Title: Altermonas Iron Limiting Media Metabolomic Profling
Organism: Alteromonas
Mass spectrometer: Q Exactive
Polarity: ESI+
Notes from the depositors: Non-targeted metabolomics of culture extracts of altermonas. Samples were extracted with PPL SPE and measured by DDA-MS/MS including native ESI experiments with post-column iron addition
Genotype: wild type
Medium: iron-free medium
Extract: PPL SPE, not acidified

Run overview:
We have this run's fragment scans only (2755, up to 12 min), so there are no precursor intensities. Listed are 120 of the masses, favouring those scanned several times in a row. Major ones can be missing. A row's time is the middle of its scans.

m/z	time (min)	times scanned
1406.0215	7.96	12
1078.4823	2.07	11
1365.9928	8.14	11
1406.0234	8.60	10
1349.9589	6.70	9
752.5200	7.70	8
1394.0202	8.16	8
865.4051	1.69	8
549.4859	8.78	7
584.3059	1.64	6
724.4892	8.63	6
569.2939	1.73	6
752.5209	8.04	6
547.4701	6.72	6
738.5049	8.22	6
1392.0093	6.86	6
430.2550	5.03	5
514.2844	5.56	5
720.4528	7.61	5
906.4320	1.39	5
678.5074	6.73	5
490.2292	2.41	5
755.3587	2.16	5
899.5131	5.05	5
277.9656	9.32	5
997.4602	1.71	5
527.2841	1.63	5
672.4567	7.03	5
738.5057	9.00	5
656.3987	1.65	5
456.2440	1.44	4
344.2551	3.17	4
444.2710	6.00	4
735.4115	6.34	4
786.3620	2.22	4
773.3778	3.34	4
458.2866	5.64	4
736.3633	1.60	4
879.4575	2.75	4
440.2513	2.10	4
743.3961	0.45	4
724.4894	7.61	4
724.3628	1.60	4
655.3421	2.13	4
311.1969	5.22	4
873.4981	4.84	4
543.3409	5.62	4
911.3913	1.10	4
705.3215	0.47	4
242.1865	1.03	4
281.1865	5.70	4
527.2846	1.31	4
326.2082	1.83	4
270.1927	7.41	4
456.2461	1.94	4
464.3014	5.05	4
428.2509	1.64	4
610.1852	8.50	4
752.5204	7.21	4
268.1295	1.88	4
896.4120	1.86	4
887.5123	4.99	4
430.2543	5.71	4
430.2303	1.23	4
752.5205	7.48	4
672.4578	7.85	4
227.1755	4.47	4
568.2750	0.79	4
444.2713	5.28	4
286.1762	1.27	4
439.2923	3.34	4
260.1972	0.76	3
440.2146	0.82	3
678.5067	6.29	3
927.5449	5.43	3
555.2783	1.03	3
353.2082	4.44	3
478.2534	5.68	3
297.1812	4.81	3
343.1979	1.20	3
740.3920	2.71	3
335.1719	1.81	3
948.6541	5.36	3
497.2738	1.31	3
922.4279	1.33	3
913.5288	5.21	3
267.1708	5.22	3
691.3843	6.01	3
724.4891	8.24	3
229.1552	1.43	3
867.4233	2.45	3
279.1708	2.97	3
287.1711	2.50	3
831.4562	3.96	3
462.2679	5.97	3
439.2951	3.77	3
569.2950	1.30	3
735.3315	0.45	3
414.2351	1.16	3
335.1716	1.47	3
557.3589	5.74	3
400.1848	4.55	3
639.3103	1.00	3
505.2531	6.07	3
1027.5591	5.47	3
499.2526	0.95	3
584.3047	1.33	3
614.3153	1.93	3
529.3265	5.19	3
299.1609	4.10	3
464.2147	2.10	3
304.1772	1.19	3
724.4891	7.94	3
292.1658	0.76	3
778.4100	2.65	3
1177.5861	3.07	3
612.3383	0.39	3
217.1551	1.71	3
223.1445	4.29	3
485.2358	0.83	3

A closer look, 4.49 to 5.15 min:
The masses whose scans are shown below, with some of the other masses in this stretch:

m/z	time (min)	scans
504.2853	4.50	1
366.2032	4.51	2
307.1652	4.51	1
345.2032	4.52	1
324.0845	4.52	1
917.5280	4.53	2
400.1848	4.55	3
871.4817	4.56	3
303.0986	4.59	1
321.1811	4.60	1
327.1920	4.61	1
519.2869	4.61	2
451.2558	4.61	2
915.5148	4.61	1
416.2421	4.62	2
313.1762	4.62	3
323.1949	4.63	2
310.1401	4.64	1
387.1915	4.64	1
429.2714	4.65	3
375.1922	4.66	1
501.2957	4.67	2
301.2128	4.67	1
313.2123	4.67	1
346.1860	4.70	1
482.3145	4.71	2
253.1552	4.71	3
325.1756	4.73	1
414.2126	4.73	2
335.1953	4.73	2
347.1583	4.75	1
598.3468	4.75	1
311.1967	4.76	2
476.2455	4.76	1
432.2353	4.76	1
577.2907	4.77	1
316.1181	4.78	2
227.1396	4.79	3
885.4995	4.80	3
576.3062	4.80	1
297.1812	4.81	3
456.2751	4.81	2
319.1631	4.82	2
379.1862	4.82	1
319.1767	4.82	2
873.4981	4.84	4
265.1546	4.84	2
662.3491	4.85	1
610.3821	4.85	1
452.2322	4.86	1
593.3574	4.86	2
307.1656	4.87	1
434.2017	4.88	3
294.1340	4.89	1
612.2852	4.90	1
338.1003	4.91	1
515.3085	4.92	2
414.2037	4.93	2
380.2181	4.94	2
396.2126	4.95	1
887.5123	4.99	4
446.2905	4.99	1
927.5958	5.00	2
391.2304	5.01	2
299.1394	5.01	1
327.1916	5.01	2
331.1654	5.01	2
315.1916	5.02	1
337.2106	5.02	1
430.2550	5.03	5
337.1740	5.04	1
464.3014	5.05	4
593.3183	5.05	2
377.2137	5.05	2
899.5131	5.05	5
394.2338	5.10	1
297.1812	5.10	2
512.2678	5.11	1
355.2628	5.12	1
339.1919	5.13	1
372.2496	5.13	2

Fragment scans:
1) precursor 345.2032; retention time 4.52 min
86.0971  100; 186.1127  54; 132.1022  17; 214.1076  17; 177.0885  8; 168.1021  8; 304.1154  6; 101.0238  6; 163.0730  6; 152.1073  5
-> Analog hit: 2-(3-carboxypropanoylamino)-3-methylpentanoic acid | CCC(C)C(NC(=O)CCC(=O)O)C(=O)O | [M+H]+ | delta +113.0841 | +C6H11NO. Likely C16H28N2O6, observed as [M+H]+. The scaffold is a hypothesis.
Assigned peaks: 86.0971 = C5H12N+ | 101.0238 = C4H5O3+ | 132.1022 = C6H14NO2+ | 168.1021 = C9H14NO2+ | 186.1127 = C9H16NO3+ | 214.1076 = C10H16NO4+

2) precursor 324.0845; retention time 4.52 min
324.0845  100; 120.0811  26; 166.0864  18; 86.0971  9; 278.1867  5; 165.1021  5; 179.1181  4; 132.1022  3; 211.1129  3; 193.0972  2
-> The ion is C16H15NNaO5+. Another ion of the same compound would help confirm this. Estimated probability 0.92.
Assigned peaks: 120.0811 = C8H10N+ | 166.0864 = C9H12NO2+ | 211.1129 = C15H15O+ | 324.0845 = C16H15NNaO5+ (precursor)

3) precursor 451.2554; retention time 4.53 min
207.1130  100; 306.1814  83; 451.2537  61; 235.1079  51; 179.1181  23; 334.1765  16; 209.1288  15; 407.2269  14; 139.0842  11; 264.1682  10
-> Formula candidates: C22H35N4O6+ 0.08.

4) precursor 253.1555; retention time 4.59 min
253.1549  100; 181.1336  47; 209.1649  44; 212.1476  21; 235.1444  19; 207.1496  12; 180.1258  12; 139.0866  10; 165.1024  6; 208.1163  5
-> Best ion formula, uncertain: C13H21N2O3+. This scan alone may not settle the call. Estimated probability 0.88.
Assigned peaks: 139.0866 = C7H11N2O+ | 165.1024 = C9H13N2O+ (C4H8O2 lost) | 180.1258 = C10H16N2O+• | 181.1336 = C10H17N2O+ (C3H4O2 lost) | 207.1496 = C12H19N2O+ (CH2O2 lost) | 209.1649 = C12H21N2O+ (CO2 lost) | 235.1444 = C13H19N2O2+ (H2O lost) | 253.1549 = C13H21N2O3+ (precursor)

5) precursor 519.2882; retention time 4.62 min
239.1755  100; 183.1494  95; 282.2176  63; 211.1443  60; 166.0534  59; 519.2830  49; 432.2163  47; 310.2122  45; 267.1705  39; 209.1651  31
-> Unknown.

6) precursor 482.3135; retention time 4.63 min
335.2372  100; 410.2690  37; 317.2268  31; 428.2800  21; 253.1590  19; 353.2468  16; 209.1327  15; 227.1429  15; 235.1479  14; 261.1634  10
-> Formula candidates: C26H44NO7+ 0.14. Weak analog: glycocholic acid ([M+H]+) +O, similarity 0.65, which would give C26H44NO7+.

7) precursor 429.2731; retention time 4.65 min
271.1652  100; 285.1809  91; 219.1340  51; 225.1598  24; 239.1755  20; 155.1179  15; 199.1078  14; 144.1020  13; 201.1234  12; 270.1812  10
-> Best ion formula, uncertain: C20H37N4O6+. This scan alone may not settle the call. Estimated probability 0.64.
Assigned peaks: 144.1020 = C7H14NO2+ | 155.1179 = C8H15N2O+ | 199.1078 = C9H15N2O3+ | 201.1234 = C9H17N2O3+ | 219.1340 = C9H19N2O4+ | 225.1598 = C12H21N2O2+ | 239.1755 = C13H23N2O2+ | 270.1812 = C13H24N3O3+ | 271.1652 = C13H23N2O4+ | 285.1809 = C14H25N2O4+

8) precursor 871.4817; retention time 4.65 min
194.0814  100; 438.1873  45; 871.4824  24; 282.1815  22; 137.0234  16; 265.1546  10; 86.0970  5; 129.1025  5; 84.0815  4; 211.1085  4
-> Fragments with one fitting formula: 129.1025 C6H13N2O+, 86.0970 C5H12N+.

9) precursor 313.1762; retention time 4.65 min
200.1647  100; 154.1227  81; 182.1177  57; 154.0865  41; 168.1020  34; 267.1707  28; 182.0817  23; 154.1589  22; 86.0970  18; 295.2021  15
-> Likely formula C15H24N2O5 ([M+H]+, ion C15H25N2O5+). Estimated probability 0.97.
Assigned peaks: 86.0970 = C5H12N+ | 154.0865 = C8H12NO2+ | 154.1227 = C9H16NO+ | 154.1589 = C10H20N+ | 168.1020 = C9H14NO2+ | 182.0817 = C9H12NO3+ | 182.1177 = C10H16NO2+ | 200.1647 = C11H22NO2+ | 267.1707 = C14H23N2O3+ (CH2O2 lost)

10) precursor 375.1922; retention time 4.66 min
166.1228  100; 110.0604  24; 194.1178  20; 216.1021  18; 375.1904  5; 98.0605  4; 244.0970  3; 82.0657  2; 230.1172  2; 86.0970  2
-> Likely formula C20H26N2O5 ([M+H]+, ion C20H27N2O5+). Estimated probability 0.88.
Assigned peaks: 98.0605 = C5H8NO+ | 110.0604 = C6H8NO+ | 166.1228 = C10H16NO+ | 194.1178 = C11H16NO2+ | 216.1021 = C13H14NO2+ | 375.1904 = C20H27N2O5+ (precursor)

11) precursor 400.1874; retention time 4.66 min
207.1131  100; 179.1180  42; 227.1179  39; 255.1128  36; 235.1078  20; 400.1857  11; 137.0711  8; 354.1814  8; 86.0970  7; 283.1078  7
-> Best ion formula, uncertain: C21H26N3O5+. Estimated probability 0.83.
Assigned peaks: 86.0970 = C5H12N+ | 137.0711 = C7H9N2O+ | 179.1180 = C10H15N2O+ | 207.1131 = C11H15N2O2+ | 227.1179 = C14H15N2O+ | 235.1078 = C12H15N2O3+ | 255.1128 = C15H15N2O2+ | 283.1078 = C16H15N2O3+ | 354.1814 = C20H24N3O3+ (CH2O2 lost) | 400.1857 = C21H26N3O5+ (precursor)

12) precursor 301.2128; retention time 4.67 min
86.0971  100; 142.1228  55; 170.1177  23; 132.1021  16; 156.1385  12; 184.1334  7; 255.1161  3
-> Tentatively CCCC(=O)NC(C(=O)NC(C(=O)O)C(C)C)C(C)CC or a related isomer (C15H28N2O4, [M+H]+). Estimated probability 0.51. Likely class: Carboxylic acids and derivatives.
Assigned peaks: 86.0971 = C5H12N+ | 132.1021 = C6H14NO2+ | 142.1228 = C8H16NO+ | 156.1385 = C9H18NO+ | 170.1177 = C9H16NO2+ | 184.1334 = C10H18NO2+
Structure candidates for C15H28N2O4 [M+H]+, most likely first: CCCC(=O)NC(C(=O)NC(C(=O)O)C(C)C)C(C)CC 0.19 | CCCC(=O)NC(C(=O)NC(C(=O)O)C(C)CC)C(C)C 0.04 | other 0.77

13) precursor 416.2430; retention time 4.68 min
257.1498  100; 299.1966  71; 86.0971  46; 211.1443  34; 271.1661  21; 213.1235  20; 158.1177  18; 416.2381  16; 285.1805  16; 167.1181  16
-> Fragments with one fitting formula: 167.1181 C9H15N2O+, 158.1177 C8H16NO2+, 86.0971 C5H12N+.

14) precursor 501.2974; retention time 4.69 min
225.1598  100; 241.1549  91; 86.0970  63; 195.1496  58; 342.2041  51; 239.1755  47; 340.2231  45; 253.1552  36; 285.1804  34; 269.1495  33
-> Fragments with one fitting formula: 86.0970 C5H12N+. Formula candidates: C28H41N2O6+ 0.16.

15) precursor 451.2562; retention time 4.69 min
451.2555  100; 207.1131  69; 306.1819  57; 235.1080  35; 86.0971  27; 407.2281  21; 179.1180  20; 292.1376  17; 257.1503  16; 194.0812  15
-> Best ion formula, uncertain: C22H35N4O6+. This spectrum alone may not be enough to confirm it. Estimated probability 0.63.
Assigned peaks: 86.0971 = C5H12N+ | 179.1180 = C10H15N2O+ | 194.0812 = C10H12NO3+ | 207.1131 = C11H15N2O2+ | 235.1080 = C12H15N2O3+ | 257.1503 = C12H21N2O4+ | 306.1819 = C16H24N3O3+ | 407.2281 = C20H31N4O5+ (C2H4O lost) | 451.2555 = C22H35N4O6+ (precursor)
Structure candidates for C22H34N4O6 [M+H]+, most likely first: CC(C)C(NC(=O)C(N)CO)C(=O)NC(C(=O)NC(Cc1ccccc1)C(=O)O)C(C)C (in silico) 0.12 | other 0.88

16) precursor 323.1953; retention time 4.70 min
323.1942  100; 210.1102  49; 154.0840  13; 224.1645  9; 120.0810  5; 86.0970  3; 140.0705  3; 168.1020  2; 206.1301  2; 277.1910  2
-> Comes out with scan 12, and together they fit one molecule, C15H28N2O4, as [M+H]+ there and [M+Na]+ here. So this ion is probably C15H28N2NaO4+.
Assigned peaks: 86.0970 = C5H12N+ | 120.0810 = C8H10N+ | 140.0705 = C7H10NO2+ | 154.0840 = C6H13NNaO2+ | 168.1020 = C9H14NO2+ | 210.1102 = C9H17NNaO3+ | 224.1645 = C13H22NO2+ (C2H6NNaO2 lost) | 323.1942 = C15H28N2NaO4+ (precursor)

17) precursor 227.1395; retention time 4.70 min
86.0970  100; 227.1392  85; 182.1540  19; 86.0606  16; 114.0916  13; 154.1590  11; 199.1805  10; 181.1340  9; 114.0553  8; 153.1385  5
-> The ion is C11H19N2O3+. Estimated probability 1.00. Likely class: Carboxylic acids and derivatives.
Assigned peaks: 86.0606 = C4H8NO+ | 86.0970 = C5H12N+ | 114.0553 = C5H8NO2+ | 114.0916 = C6H12NO+ | 153.1385 = C9H17N2+ (C2H2O3 lost) | 181.1340 = C10H17N2O+ (CH2O2 lost) | 227.1392 = C11H19N2O3+ (precursor)

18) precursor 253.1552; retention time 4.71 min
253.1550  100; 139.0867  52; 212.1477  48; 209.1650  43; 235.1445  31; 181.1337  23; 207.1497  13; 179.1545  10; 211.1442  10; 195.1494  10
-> Mass differences fit H2O to 235.1445, CO2 to 209.1650, CH2O2 to 207.1497, C2H2O3 to 179.1545. Fragments with one fitting formula: 139.0867 C7H11N2O+.

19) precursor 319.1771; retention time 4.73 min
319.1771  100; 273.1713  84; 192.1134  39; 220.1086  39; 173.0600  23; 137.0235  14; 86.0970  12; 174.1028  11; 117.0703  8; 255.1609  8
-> Likely formula C16H22N4O3 ([M+H]+, ion C16H23N4O3+). Estimated probability 0.77.
Assigned peaks: 86.0970 = C5H12N+ | 117.0703 = C9H9+ | 137.0235 = C7H5O3+ | 173.0600 = C11H9O2+ | 174.1028 = C10H12N3+ | 192.1134 = C10H14N3O+ | 220.1086 = C11H14N3O2+ (C5H9NO lost) | 255.1609 = C15H19N4+ (CH2O2 + H2O lost) | 273.1713 = C15H21N4O+ (CH2O2 lost) | 319.1771 = C16H23N4O3+ (precursor)

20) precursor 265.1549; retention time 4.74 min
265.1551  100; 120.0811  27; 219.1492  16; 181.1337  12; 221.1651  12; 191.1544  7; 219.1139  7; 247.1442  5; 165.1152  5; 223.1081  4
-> The ion is C14H21N2O3+. Estimated probability 0.99.
Assigned peaks: 120.0811 = C8H10N+ | 165.1152 = C10H15NO+• | 181.1337 = C10H17N2O+ (C4H4O2 lost) | 191.1544 = C12H19N2+ (C2H2O3 lost) | 219.1139 = C12H15N2O2+ (C2H6O lost) | 219.1492 = C13H19N2O+ (CH2O2 lost) | 221.1651 = C13H21N2O+ (CO2 lost) | 223.1081 = C11H15N2O3+ (C3H6 lost) | 247.1442 = C14H19N2O2+ (H2O lost) | 265.1551 = C14H21N2O3+ (precursor)

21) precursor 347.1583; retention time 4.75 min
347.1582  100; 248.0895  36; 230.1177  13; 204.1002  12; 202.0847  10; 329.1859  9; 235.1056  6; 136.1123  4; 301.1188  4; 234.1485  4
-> Likely formula C16H24N2O5 ([M+Na]+, ion C16H24N2NaO5+). Another ion of the same compound would help confirm this. Estimated probability 0.92.
Assigned peaks: 136.1123 = C9H14N+ | 202.0847 = C10H13NNaO2+ | 204.1002 = C10H15NNaO2+ | 230.1177 = C14H16NO2+ | 234.1485 = C14H20NO2+ | 235.1056 = C10H16N2NaO3+ | 248.0895 = C11H15NNaO4+ (C5H9NO lost) | 347.1582 = C16H24N2NaO5+ (precursor)

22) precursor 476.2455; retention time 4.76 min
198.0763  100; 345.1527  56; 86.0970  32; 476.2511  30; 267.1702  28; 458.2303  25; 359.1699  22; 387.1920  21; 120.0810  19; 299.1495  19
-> Fragments with one fitting formula: 120.0810 C8H10N+, 86.0970 C5H12N+.

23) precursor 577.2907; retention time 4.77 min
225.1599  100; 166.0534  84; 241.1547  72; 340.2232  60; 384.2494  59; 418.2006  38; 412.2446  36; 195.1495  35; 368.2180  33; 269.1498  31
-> Unassigned.

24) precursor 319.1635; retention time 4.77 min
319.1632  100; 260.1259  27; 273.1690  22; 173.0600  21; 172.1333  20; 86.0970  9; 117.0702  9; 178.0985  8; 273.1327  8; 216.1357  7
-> The ion is C15H24N2NaO4+. Another ion of the same compound would help confirm this. Estimated probability 0.92.
Assigned peaks: 86.0970 = C5H12N+ | 117.0702 = C9H9+ | 172.1333 = C9H18NO2+ | 173.0600 = C11H9O2+ | 178.0985 = C11H14O2+• | 216.1357 = C12H19NNaO+ | 260.1259 = C13H19NNaO3+ (C2H5NO lost) | 319.1632 = C15H24N2NaO4+ (precursor)

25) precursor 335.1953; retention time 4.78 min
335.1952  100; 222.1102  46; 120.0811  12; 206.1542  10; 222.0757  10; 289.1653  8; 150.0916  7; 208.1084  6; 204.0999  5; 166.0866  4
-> Best ion formula, uncertain: C16H28N2NaO4+. Estimated probability 0.61.
Assigned peaks: 120.0811 = C8H10N+ | 150.0916 = C9H12NO+ | 166.0866 = C9H12NO2+ | 204.0999 = C10H15NNaO2+ | 206.1542 = C13H20NO+ | 222.1102 = C10H17NNaO3+ | 289.1653 = C15H24NNaO3+• | 335.1952 = C16H28N2NaO4+ (precursor)

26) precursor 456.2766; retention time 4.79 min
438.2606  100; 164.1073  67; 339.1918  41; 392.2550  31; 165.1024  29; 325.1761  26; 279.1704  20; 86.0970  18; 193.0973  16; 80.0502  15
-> Fragments with one fitting formula: 165.1024 C9H13N2O+, 164.1073 C10H14NO+, 86.0970 C5H12N+, 80.0502 C5H6N+.

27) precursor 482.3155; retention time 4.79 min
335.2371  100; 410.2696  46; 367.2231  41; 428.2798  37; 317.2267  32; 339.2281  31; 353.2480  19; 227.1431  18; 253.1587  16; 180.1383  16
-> No annotation.

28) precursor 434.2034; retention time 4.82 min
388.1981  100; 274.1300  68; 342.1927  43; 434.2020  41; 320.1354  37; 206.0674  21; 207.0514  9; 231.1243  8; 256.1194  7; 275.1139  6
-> Mass differences fit CH2O2 to 388.1981.

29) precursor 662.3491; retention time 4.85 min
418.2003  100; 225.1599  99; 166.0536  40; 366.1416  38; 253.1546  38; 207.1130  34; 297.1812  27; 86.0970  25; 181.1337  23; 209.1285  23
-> Fragments with one fitting formula: 86.0970 C5H12N+.

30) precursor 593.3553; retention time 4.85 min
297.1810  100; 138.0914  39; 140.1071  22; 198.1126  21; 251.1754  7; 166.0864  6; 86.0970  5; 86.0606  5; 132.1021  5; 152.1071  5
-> The ion at 297.1810 would be the monomer if this is a proton-bound dimer. Formula candidates: C30H49N4O8+ 0.54. The first would be C30H48N4O8 as [M+H]+. If C30H49N4O8+: fragment formulas: 297.1810 C15H25N2O4+, 251.1754 C14H23N2O2+, 198.1126 C10H16NO3+, 166.0864 C9H12NO2+, 152.1071 C9H14NO+, 140.1071 C8H14NO+, 138.0914 C8H12NO+, 132.1021 C6H14NO2+, 86.0970 C5H12N+, 86.0606 C4H8NO+.

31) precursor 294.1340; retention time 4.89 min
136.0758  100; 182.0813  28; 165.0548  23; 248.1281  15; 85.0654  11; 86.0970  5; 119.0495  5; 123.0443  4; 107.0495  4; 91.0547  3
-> Likely formula C15H19NO5 ([M+H]+, ion C15H20NO5+). Estimated probability 0.97. Likely class: Carboxylic acids and derivatives.
Assigned peaks: 85.0654 = C5H9O+ | 86.0970 = C5H12N+ | 119.0495 = C8H7O+ | 136.0758 = C8H10NO+ | 165.0548 = C9H9O3+ | 182.0813 = C9H12NO3+ | 248.1281 = C14H18NO3+ (CH2O2 lost)

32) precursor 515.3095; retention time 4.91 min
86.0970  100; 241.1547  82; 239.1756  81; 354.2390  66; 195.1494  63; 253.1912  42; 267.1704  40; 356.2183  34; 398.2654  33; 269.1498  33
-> Fragments with one fitting formula: 86.0970 C5H12N+.

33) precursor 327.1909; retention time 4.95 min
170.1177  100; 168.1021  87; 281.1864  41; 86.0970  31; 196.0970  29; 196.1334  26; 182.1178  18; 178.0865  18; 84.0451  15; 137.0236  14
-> Likely formula C16H26N2O5 ([M+H]+, ion C16H27N2O5+). Estimated probability 0.86.
Assigned peaks: 84.0451 = C4H6NO+ | 86.0970 = C5H12N+ | 137.0236 = C7H5O3+ | 168.1021 = C9H14NO2+ | 170.1177 = C9H16NO2+ | 178.0865 = C10H12NO2+ | 182.1178 = C10H16NO2+ | 196.0970 = C10H14NO3+ | 196.1334 = C11H18NO2+ | 281.1864 = C15H25N2O3+ (CH2O2 lost)

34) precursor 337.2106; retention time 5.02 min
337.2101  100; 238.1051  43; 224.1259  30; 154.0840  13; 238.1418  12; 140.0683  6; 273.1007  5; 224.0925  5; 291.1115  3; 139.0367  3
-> Likely formula C16H30N2O4 ([M+Na]+, ion C16H30N2NaO4+). Estimated probability 0.97.
Assigned peaks: 139.0367 = C5H8NaO3+ | 140.0683 = C5H11NNaO2+ | 154.0840 = C6H13NNaO2+ | 224.1259 = C10H19NNaO3+ | 238.1051 = C10H17NNaO4+ (C6H13N lost) | 238.1418 = C11H21NNaO3+ (C5H9NO lost) | 337.2101 = C16H30N2NaO4+ (precursor)

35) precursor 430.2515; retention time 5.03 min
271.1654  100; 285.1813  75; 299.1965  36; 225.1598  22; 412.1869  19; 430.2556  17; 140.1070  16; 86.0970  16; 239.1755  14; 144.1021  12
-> Fragments with one fitting formula: 144.1021 C7H14NO2+, 140.1070 C8H14NO+, 86.0970 C5H12N+.

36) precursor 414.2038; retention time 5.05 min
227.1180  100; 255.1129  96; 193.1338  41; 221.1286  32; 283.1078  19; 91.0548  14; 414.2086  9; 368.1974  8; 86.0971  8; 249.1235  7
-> Likely formula C22H27N3O5 ([M+H]+, ion C22H28N3O5+). Estimated probability 0.74.
Assigned peaks: 86.0971 = C5H12N+ | 91.0548 = C7H7+ | 193.1338 = C11H17N2O+ | 221.1286 = C12H17N2O2+ | 227.1180 = C14H15N2O+ | 249.1235 = C13H17N2O3+ | 255.1129 = C15H15N2O2+ | 283.1078 = C16H15N2O3+ | 368.1974 = C21H26N3O3+ (CH2O2 lost)

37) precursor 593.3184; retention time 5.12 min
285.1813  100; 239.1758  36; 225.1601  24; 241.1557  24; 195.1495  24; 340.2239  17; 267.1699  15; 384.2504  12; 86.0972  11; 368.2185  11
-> Best ion formula, uncertain: C29H45N4O9+. Estimated probability 0.77.
Assigned peaks: 86.0972 = C5H12N+ | 195.1495 = C11H19N2O+ | 225.1601 = C12H21N2O2+ | 239.1758 = C13H23N2O2+ | 241.1557 = C12H21N2O3+ | 267.1699 = C14H23N2O3+ | 285.1813 = C14H25N2O4+ | 340.2239 = C17H30N3O4+ | 368.2185 = C18H30N3O5+ | 384.2504 = C19H34N3O5+

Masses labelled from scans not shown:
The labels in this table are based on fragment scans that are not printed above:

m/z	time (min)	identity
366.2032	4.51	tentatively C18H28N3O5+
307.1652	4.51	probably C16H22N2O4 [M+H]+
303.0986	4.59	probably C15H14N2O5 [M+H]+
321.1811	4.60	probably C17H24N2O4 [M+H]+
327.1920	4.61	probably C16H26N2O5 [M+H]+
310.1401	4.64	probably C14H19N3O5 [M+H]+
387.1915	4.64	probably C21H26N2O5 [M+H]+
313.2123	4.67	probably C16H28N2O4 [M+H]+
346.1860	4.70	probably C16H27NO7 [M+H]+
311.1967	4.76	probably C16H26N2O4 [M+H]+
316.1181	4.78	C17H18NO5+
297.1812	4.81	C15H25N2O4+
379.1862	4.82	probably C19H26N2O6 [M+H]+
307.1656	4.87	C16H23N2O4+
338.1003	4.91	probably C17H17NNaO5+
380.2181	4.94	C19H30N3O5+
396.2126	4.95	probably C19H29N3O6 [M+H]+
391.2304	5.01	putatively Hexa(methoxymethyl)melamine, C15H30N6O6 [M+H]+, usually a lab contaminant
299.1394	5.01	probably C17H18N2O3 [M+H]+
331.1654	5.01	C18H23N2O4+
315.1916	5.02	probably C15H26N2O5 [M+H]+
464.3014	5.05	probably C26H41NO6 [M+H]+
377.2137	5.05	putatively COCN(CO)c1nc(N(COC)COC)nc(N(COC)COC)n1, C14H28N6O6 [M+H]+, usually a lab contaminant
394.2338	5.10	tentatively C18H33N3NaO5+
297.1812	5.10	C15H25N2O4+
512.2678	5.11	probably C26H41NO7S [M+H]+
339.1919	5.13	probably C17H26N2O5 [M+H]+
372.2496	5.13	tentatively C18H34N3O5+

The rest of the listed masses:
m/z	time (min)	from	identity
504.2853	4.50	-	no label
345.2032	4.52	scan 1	probably C16H28N2O6 [M+H]+
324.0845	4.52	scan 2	probably C16H15NNaO5+
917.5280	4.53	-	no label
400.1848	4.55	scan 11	tentatively C21H26N3O5+
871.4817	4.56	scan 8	no label
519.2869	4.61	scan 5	no label
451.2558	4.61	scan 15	tentatively C22H35N4O6+
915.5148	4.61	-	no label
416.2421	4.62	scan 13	no label
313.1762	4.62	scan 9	probably C15H24N2O5 [M+H]+
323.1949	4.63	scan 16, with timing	probably [M+Na]+ of the molecule that gives 301.2128 (tentatively CCCC(=O)NC(C(=O)NC(C(=O)O)C(C)C)C(C)CC or an isomer)
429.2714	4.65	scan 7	tentatively C20H37N4O6+
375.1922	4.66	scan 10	probably C20H26N2O5 [M+H]+
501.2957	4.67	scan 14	no label
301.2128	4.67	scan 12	tentatively CCCC(=O)NC(C(=O)NC(C(=O)O)C(C)C)C(C)CC or an isomer, C15H28N2O4 [M+H]+
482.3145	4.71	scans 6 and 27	no label
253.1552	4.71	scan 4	tentatively C13H21N2O3+
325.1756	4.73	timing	probably [M+H]+ of the molecule that gives 347.1583 (C16H24N2O5)
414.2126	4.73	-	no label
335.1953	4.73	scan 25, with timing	probably [M+Na]+ of the molecule that gives 313.2123 (C16H28N2O4)
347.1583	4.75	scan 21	probably C16H24N2O5 [M+Na]+
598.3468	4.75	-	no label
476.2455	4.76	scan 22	no label
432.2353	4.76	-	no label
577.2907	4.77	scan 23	no label
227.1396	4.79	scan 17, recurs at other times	C11H19N2O3+ (perhaps background, or a peak's tail)
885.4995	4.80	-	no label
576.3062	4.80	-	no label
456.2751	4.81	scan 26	no label
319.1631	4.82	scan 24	probably C15H24N2NaO4+
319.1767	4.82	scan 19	probably C16H22N4O3 [M+H]+
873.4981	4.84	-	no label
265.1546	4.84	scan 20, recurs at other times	C14H21N2O3+ (perhaps background, or a peak's tail)
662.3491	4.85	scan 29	no label
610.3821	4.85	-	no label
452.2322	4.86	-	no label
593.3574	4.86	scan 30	no label
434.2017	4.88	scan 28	no label
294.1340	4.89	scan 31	probably C15H19NO5 [M+H]+
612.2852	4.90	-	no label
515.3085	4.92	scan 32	no label
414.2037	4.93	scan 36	probably C22H27N3O5 [M+H]+
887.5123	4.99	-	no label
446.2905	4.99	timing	probably [M+H-H2O]+ of the molecule that gives 464.3014 (C26H41NO6)
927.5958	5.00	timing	probably [2M+H]+ of the molecule that gives 464.3014 (C26H41NO6)
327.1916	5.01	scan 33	probably C16H26N2O5 [M+H]+
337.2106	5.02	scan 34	probably C16H30N2O4 [M+Na]+
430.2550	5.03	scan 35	no label
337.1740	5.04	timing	probably [M+Na]+ of the molecule that gives 315.1916 (C15H26N2O5)
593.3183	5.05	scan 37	tentatively C29H45N4O9+
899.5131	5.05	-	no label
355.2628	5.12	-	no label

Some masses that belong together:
- At 4.67 min, 2 masses probably come from one molecule, tentatively CCCC(=O)NC(C(=O)NC(C(=O)O)C(C)C)C(C)CC or an isomer (C15H28N2O4): 301.2128 [M+H]+ and 323.1949 [M+Na]+.
- At 4.67 min, 2 masses probably come from one molecule, C16H28N2O4: 313.2123 [M+H]+ and 335.1953 [M+Na]+.
- At 4.75 min, 2 masses probably come from one molecule, C16H24N2O5: 347.1583 [M+Na]+ and 325.1756 [M+H]+.
- At 5.02 min, 2 masses probably come from one molecule, C15H26N2O5: 315.1916 [M+H]+ and 337.1740 [M+Na]+.
- At 5.05 min, 3 masses probably come from one molecule, C26H41NO6: 464.3014 [M+H]+, 446.2905 [M+H-H2O]+ and 927.5958 [2M+H]+.